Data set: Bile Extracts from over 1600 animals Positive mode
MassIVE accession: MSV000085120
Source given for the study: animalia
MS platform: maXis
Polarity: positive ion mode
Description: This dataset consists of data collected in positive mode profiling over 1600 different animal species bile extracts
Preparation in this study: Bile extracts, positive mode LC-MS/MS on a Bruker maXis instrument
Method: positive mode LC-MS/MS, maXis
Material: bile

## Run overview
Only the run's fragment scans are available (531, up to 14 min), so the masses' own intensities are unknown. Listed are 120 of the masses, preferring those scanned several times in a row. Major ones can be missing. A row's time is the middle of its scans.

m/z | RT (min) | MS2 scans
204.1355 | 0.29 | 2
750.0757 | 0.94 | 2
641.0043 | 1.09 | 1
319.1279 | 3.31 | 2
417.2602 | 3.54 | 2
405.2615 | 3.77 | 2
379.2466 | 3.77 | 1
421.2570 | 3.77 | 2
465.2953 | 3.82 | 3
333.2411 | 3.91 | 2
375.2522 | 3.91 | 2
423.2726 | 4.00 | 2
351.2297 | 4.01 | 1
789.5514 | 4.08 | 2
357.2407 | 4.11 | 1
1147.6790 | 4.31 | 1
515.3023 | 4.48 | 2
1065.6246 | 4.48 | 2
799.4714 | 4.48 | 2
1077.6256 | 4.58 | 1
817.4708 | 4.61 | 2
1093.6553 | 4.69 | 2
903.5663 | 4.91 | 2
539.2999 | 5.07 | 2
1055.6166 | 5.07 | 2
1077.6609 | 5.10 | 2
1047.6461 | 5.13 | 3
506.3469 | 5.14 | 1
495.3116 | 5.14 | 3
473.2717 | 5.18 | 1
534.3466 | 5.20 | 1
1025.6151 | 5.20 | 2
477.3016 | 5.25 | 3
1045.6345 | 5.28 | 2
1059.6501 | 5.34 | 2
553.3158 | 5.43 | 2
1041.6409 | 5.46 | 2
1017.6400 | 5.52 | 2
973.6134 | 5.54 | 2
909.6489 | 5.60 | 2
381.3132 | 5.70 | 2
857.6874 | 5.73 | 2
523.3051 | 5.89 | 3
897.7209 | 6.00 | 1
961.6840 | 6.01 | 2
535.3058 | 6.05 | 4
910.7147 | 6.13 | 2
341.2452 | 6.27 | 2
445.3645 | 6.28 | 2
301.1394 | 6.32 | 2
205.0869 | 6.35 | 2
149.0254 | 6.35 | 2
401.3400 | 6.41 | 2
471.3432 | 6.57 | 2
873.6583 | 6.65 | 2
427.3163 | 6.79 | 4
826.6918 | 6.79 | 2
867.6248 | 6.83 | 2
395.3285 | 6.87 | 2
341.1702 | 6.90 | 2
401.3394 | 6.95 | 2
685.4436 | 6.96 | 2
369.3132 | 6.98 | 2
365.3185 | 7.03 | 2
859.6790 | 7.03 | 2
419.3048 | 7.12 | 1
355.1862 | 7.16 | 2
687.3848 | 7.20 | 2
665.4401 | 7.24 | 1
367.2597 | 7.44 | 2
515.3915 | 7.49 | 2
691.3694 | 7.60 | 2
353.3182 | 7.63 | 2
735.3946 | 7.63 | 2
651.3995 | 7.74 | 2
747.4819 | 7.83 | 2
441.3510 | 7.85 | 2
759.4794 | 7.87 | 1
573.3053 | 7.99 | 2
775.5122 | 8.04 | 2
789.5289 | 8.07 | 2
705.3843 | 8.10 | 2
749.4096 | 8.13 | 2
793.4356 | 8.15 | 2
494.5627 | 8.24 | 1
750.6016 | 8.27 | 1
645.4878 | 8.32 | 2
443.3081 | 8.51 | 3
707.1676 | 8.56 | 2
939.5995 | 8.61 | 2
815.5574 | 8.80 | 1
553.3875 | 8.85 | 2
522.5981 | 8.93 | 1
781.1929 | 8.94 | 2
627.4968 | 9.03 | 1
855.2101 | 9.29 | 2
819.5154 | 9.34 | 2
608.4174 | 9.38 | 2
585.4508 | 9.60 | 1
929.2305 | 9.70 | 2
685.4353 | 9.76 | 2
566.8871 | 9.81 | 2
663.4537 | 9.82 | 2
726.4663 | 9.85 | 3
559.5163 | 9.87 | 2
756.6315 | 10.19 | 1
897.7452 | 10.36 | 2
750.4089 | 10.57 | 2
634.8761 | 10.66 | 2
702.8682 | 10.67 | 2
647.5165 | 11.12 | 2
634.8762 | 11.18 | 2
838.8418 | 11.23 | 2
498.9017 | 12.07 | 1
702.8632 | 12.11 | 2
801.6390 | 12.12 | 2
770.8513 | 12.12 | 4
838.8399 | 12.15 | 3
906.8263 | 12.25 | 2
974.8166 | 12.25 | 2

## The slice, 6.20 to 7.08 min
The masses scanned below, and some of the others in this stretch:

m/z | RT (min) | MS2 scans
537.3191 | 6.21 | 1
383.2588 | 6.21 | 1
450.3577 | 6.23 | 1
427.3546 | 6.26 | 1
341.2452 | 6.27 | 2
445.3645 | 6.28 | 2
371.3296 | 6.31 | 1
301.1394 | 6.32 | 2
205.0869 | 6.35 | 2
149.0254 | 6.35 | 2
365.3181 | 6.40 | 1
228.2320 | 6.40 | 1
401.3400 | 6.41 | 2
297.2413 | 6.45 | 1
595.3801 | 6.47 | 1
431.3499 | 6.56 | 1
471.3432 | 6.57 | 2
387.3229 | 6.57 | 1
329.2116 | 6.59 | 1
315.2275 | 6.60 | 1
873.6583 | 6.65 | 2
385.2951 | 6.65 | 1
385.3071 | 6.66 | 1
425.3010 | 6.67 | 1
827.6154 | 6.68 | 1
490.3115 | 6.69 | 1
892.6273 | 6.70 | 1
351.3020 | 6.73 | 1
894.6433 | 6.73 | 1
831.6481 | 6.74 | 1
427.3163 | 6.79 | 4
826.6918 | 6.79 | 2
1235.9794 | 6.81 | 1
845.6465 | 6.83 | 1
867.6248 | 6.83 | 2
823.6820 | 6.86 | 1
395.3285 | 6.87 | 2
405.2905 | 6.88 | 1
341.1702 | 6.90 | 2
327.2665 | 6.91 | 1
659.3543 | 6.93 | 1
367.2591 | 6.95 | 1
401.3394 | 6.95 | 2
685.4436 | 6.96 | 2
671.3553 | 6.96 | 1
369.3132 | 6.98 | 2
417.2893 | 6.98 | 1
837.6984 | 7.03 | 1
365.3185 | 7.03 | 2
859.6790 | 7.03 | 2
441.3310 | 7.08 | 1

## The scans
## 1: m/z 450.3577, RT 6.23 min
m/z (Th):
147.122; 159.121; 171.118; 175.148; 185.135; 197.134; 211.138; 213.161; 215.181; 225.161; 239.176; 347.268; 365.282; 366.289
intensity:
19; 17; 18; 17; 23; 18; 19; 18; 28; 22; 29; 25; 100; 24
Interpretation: Ion formula probably C27H48NO4+.

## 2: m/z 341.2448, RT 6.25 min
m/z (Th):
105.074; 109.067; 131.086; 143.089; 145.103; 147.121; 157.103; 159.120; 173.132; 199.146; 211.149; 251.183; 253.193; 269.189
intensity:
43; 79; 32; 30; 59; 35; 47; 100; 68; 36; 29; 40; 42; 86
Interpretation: Small ions: 131.086 C10H11+.

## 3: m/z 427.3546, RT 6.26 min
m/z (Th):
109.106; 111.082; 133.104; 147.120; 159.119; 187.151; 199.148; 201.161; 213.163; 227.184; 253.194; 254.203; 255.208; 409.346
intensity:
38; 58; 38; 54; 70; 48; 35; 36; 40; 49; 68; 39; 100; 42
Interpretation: Composition C29H47O2+; not identified further. Much of the strong signal is not assigned to this ion.

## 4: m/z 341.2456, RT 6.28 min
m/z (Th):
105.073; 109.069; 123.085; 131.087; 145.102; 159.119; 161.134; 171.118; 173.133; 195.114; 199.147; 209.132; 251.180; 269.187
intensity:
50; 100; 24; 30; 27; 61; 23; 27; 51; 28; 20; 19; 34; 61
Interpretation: Small ions: 145.102 C11H13+.

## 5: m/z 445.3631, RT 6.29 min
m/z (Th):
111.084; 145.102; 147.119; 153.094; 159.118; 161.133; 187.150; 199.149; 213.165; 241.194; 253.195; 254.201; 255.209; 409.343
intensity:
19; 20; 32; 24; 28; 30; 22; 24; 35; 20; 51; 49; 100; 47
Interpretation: Composition C29H49O3+; not identified further. Confidence 0.99. Likely class: Steroids and steroid derivatives.
Assigned peaks:
- m/z 145.102 C11H13+
- m/z 159.118 C12H15+
- m/z 161.133 C12H17+
- m/z 199.149 C15H19+
- m/z 213.165 C16H21+
- m/z 241.194 C18H25+
- m/z 255.209 C19H27+
- m/z 409.343 C29H45O+ (loss of 2 H2O)

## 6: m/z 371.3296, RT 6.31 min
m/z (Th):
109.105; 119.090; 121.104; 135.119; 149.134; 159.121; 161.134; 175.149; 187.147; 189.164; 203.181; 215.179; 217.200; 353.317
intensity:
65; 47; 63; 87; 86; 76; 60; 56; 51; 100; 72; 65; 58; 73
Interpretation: Composition C26H43O+; not identified further.

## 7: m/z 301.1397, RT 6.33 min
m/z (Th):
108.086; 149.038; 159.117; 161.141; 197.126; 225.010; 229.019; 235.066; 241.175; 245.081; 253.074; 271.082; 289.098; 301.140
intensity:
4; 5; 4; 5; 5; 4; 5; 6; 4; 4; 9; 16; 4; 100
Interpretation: Ion formula probably C16H22NaO4+. A better scan would help confirm this.

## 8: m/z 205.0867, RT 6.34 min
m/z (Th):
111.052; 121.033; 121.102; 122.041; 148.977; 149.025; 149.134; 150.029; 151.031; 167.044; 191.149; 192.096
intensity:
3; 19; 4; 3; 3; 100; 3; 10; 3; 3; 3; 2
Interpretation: Composition C12H13O3+; not identified further. A better scan would help confirm this. Much of the strong signal is not assigned to this ion.

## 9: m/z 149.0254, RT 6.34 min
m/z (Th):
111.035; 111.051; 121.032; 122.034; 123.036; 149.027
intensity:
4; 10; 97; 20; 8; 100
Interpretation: Formula candidates: C5H9O3S+, score 0.27.

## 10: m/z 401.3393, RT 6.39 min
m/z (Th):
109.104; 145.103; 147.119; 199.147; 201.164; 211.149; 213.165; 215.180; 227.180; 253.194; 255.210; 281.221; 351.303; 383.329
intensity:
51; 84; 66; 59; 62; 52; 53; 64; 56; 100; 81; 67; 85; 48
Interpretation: Composition C27H45O2+; not identified further.

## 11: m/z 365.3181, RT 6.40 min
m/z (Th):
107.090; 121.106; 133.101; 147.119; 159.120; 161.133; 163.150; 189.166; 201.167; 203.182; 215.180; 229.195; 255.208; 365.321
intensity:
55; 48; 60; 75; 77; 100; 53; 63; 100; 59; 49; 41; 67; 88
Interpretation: Ion formula probably C27H41+. Possibly formed in the source. Much of the strong signal is not assigned to this ion.

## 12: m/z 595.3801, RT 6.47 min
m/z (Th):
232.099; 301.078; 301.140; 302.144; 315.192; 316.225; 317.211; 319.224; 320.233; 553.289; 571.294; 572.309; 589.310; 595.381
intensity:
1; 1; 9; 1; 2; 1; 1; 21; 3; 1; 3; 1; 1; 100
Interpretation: [M+Na]+ of C31H56O9; best candidate, uncertain: CCCCCCCCCc1ccc(OCCOCCOCCOCCOCCOCCOCCOCCO)cc1. Another ion of the same compound would help confirm this. Confidence 0.55.
Assigned peaks:
- m/z 317.211 C20H29O3+
- m/z 595.381 C31H56NaO9+ (precursor)

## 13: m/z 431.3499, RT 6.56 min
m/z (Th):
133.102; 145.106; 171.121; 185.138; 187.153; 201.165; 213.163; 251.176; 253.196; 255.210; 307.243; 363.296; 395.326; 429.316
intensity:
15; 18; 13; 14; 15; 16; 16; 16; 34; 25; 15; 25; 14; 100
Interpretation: Ion formula probably C28H47O3+. Much of the strong signal is not assigned to this ion.

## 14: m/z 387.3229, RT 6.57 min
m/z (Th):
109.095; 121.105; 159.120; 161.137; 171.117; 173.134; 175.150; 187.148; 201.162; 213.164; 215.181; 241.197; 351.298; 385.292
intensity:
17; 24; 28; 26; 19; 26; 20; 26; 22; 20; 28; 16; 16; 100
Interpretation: Ion formula probably C26H43O2+. A better scan would help confirm this. Much of the strong signal is not assigned to this ion.

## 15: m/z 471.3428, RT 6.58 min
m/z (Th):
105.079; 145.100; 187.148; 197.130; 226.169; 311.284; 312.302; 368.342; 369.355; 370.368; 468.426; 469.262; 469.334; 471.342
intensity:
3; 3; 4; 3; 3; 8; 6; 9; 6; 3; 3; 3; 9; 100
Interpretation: Ion formula probably C30H47O4+. A better scan would help confirm this.

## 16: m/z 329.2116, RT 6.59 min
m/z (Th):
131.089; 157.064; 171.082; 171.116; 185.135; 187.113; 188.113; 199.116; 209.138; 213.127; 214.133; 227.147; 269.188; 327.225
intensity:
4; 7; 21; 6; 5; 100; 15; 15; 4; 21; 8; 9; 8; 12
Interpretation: [M+H]+ of C21H28O3; best candidate, uncertain: methyl 7-oxodehydroabietate, COC(=O)C1(C)CCCC2(C)c3ccc(C(C)C)cc3C(=O)CC12. Confidence 0.51. Likely class: Prenol lipids.
Structure candidates for C21H28O3 [M+H]+, most likely first:
- methyl 7-oxodehydroabietate, COC(=O)C1(C)CCCC2(C)c3ccc(C(C)C)cc3C(=O)CC12: 0.51
- Cc1c(C(C)C)ccc2c1C(=O)CC1C(C)(C(=O)O)CCCC21C: 0.04
- not listed: 0.45
Assigned peaks:
- m/z 157.064 C11H9O+
- m/z 171.082 C12H11O+
- m/z 171.116 C13H15+
- m/z 187.113 C13H15O+
- m/z 213.127 C15H17O+
- m/z 269.188 C19H25O+ (loss of C2H4O2)

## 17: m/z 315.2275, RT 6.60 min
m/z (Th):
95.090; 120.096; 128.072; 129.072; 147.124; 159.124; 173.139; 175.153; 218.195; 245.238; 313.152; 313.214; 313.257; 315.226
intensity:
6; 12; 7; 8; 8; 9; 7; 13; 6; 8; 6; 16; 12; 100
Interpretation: Ion formula probably C19H32NaO2+. Another ion of the same compound would help confirm this.

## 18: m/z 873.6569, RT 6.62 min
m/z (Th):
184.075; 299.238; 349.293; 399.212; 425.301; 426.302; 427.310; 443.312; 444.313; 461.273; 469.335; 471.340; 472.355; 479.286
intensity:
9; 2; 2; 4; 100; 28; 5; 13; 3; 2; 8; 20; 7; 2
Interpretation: Ion formula probably C54H90NaO7+. Another ion of the same compound would help confirm this. Confidence 0.62.
Assigned peaks:
- m/z 471.340 C28H48NaO4+

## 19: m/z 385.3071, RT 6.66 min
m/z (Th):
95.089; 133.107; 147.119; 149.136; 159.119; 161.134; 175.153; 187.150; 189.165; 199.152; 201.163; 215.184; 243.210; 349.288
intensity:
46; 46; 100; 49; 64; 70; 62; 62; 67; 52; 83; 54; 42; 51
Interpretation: Ion formula probably C26H41O2+. Much of the strong signal is not assigned to this ion.

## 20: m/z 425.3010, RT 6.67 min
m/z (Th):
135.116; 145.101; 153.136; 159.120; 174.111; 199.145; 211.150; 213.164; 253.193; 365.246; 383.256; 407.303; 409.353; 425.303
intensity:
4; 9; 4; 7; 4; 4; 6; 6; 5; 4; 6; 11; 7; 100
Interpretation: Composition C26H42NaO3+; not identified further. Another ion of the same compound would help confirm this.

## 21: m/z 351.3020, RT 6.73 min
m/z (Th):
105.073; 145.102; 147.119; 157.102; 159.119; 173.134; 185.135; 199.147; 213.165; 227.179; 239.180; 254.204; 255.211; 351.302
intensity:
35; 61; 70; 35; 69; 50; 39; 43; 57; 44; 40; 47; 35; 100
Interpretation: Composition C26H39+; not identified further.

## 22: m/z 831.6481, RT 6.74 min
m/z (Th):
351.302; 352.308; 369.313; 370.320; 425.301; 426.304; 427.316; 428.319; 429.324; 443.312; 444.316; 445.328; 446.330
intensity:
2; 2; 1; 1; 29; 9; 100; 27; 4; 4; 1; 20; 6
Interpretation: Ion formula probably C52H88NaO6+. Confidence 0.72.
Assigned peaks:
- m/z 427.316 C26H44NaO3+

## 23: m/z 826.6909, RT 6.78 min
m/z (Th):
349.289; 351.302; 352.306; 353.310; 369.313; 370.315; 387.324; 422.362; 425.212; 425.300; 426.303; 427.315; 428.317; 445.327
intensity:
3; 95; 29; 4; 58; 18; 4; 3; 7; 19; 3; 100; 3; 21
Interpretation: Ion formula probably C52H92NO6+. Another ion of the same compound would help confirm this. Confidence 0.71.
Assigned peaks:
- m/z 351.302 C26H39+
- m/z 369.313 C26H41O+
- m/z 425.300 C28H41O3+
- m/z 445.327 C28H45O4+

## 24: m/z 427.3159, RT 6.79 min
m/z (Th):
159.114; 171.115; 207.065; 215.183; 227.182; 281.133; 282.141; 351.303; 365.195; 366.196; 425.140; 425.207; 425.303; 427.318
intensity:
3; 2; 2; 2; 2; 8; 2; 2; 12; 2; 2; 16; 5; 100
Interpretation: Ion formula probably C28H43O3+. A better scan would help confirm this.

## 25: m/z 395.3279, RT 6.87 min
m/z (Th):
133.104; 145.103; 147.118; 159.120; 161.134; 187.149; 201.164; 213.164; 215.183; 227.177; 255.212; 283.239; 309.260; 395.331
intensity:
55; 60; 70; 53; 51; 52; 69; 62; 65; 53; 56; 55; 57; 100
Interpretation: Ion formula probably C28H43O+. Another ion of the same compound would help confirm this.

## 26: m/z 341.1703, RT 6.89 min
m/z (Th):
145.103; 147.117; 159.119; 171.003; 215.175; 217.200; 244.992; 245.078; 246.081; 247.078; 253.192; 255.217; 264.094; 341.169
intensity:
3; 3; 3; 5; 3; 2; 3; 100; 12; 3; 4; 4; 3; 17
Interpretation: C19H26NaO4+; most likely C19H26O4 as [M+Na]+. No structure assigned. Confidence 0.73.
Structure candidates for C19H26O4 [M+Na]+, most likely first:
- CCCCOC(=O)c1ccccc1C(=O)OC1(C)CCCCC1: 0.42
- CC(C)COC(=O)c1ccccc1C(=O)OC1(C)CCCCC1: 0.11
- CCCCOC(=O)c1ccccc1C(=O)OC(C)C1CCCC1: 0.07
- not listed: 0.40
Assigned peaks:
- m/z 245.078 C12H14NaO4+ (loss of C7H12)
- m/z 341.169 C19H26NaO4+ (precursor)

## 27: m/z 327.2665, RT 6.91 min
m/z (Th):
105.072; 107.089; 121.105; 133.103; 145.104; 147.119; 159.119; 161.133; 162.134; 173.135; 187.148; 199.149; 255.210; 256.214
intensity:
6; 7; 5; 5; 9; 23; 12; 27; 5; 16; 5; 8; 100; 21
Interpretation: Formula candidates: C23H35O+, score 0.81. Assuming C23H35O+: assigned product ions: 255.210 C19H27+, 199.149 C15H19+, 187.148 C14H19+, 161.133 C12H17+.

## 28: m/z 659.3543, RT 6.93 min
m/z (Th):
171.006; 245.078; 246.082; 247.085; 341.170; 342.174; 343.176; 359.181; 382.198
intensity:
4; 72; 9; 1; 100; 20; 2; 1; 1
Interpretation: Elutes with scan 26, and the two masses fit one molecule, C19H26O4, as [M+Na]+ there and [2M+Na]+ here. The ion is then C38H52NaO8+.
Assigned peaks:
- m/z 341.170 C19H26NaO4+

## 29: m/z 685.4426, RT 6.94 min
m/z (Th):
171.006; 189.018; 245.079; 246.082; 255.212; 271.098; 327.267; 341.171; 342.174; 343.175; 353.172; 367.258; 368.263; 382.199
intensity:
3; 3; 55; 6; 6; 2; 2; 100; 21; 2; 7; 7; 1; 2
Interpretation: Formula candidates: C37H66O9P+, score 0.17.

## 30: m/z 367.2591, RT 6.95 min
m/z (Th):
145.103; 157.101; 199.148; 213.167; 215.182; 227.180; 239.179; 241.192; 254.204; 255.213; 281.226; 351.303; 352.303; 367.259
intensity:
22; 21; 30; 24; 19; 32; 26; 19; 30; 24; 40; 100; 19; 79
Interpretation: Ion formula probably C25H35O2+. The call may need more than this one scan. Confidence 0.52.
Assigned peaks:
- m/z 157.101 C12H13+
- m/z 199.148 C15H19+
- m/z 227.180 C17H23+
- m/z 239.179 C18H23+
- m/z 241.192 C18H25+
- m/z 255.213 C19H27+
- m/z 281.226 C21H29+ (loss of C4H6O2)
- m/z 367.259 C25H35O2+ (precursor)

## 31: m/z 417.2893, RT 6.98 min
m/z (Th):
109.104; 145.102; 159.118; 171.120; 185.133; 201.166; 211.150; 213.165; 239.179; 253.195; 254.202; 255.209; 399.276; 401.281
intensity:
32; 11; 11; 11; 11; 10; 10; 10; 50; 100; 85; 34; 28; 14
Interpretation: Ion formula probably C28H37N2O+. Confidence 0.59.
Structure candidates for C28H36N2O [M+H]+, most likely first:
- CC12CCC(O)CC1=CCC1C2CCC2(C)C(c3cnc(-c4ccccc4)[nH]3)CCC12: 0.05
- CC12CCC(O)CC1=CCC1C2CCC2(C)C(c3ccnn3-c3ccccc3)CCC12: 0.05
- Cc1cc2ncn(C3=CCC4C5CC=C6CC(O)CCC6(C)C5CCC34C)c2cc1C: 0.04
- not listed: 0.86
Assigned peaks:
- m/z 145.102 C11H13+
- m/z 185.133 C14H17+
- m/z 213.165 C16H21+
- m/z 239.179 C18H23+
- m/z 253.195 C19H25+
- m/z 255.209 C19H27+
- m/z 399.276 C28H35N2+ (loss of H2O)

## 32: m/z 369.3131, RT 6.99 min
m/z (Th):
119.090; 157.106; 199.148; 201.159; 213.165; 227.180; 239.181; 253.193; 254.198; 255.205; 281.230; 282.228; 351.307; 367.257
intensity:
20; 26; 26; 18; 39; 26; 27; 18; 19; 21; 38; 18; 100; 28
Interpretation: Ion formula probably C26H41O+. Another ion of the same compound would help confirm this. Confidence 0.54.
Assigned peaks:
- m/z 199.148 C15H19+
- m/z 213.165 C16H21+
- m/z 227.180 C17H23+
- m/z 239.181 C18H23+
- m/z 253.193 C19H25+
- m/z 351.307 C26H39+ (loss of H2O)

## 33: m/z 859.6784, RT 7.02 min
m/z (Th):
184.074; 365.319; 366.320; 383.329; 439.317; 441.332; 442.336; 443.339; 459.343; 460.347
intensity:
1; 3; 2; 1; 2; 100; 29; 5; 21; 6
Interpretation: Ion formula probably C54H92NaO6+. Confidence 0.67. Likely class: Steroids and steroid derivatives.

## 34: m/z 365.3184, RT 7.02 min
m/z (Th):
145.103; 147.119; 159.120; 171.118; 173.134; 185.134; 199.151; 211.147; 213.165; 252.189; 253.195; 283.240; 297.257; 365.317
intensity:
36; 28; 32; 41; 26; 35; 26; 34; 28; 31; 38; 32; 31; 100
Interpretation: Ion formula probably C27H41+. Another ion of the same compound would help confirm this. Confidence 0.89.
Assigned peaks:
- m/z 171.118 C13H15+
- m/z 173.134 C13H17+
- m/z 185.134 C14H17+
- m/z 211.147 C16H19+
- m/z 213.165 C16H21+
- m/z 253.195 C19H25+
- m/z 283.240 C21H31+ (loss of C6H10)
- m/z 297.257 C22H33+ (loss of C5H8)
- m/z 365.317 C27H41+ (precursor)

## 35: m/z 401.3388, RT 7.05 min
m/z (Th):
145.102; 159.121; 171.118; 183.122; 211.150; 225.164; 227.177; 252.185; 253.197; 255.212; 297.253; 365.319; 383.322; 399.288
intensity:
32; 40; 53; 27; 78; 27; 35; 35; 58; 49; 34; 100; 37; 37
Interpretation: Composition C27H45O2+; not identified further. Much of the strong signal is not assigned to this ion.

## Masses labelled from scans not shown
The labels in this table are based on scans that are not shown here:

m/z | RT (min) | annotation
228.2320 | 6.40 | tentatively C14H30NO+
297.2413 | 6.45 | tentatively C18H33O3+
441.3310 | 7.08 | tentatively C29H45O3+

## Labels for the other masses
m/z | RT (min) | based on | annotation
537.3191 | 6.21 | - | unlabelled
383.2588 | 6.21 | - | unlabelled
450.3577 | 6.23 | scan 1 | tentatively C27H48NO4+
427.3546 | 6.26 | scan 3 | probably C29H47O2+ (the spectrum may be mixed)
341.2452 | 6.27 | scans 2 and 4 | unlabelled
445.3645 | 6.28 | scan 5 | C29H49O3+
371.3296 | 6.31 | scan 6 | probably C26H43O+
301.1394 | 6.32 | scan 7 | tentatively C16H22NaO4+
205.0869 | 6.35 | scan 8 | probably C12H13O3+ (the spectrum may be mixed)
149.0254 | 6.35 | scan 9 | unlabelled
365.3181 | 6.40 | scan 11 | tentatively C27H41+ (the spectrum may be mixed)
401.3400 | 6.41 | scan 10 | probably C27H45O2+
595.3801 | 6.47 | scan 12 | tentatively CCCCCCCCCc1ccc(OCCOCCOCCOCCOCCOCCOCCOCCO)cc1, C31H56O9 [M+Na]+, usually a lab contaminant
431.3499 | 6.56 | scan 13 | tentatively C28H47O3+ (the spectrum may be mixed)
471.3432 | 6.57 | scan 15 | tentatively C30H47O4+
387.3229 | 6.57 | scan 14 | tentatively C26H43O2+ (the spectrum may be mixed)
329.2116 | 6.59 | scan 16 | tentatively methyl 7-oxodehydroabietate, C21H28O3 [M+H]+
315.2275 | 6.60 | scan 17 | tentatively C19H32NaO2+
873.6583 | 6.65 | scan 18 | tentatively C54H90NaO7+
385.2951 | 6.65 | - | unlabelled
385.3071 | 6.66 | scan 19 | tentatively C26H41O2+ (the spectrum may be mixed)
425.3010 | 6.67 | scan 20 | probably C26H42NaO3+
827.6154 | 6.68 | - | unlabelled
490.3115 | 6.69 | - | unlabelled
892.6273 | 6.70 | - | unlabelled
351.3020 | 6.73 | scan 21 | probably C26H39+
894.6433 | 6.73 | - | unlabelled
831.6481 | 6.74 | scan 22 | tentatively C52H88NaO6+
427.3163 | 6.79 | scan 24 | tentatively C28H43O3+
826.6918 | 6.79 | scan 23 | tentatively C52H92NO6+
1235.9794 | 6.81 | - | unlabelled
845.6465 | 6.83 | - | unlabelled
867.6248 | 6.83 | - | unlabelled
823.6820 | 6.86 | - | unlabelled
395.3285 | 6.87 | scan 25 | tentatively C28H43O+
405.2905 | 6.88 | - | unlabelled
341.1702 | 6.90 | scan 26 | probably C19H26O4 [M+Na]+
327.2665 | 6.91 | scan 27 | unlabelled
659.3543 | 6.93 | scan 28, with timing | probably [2M+Na]+ of the molecule that gives 341.1702 (C19H26O4)
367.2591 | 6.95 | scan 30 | tentatively C25H35O2+
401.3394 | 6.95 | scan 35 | probably C27H45O2+ (the spectrum may be mixed)
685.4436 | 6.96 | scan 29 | unlabelled
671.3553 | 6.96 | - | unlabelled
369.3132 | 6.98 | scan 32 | tentatively C26H41O+
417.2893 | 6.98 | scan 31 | tentatively C28H37N2O+
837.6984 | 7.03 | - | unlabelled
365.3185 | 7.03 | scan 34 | tentatively C27H41+
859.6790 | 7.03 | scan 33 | tentatively C54H92NaO6+

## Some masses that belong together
- At 6.90 min, 2 masses probably come from one molecule, C19H26O4: 341.1702 [M+Na]+ and 659.3543 [2M+Na]+.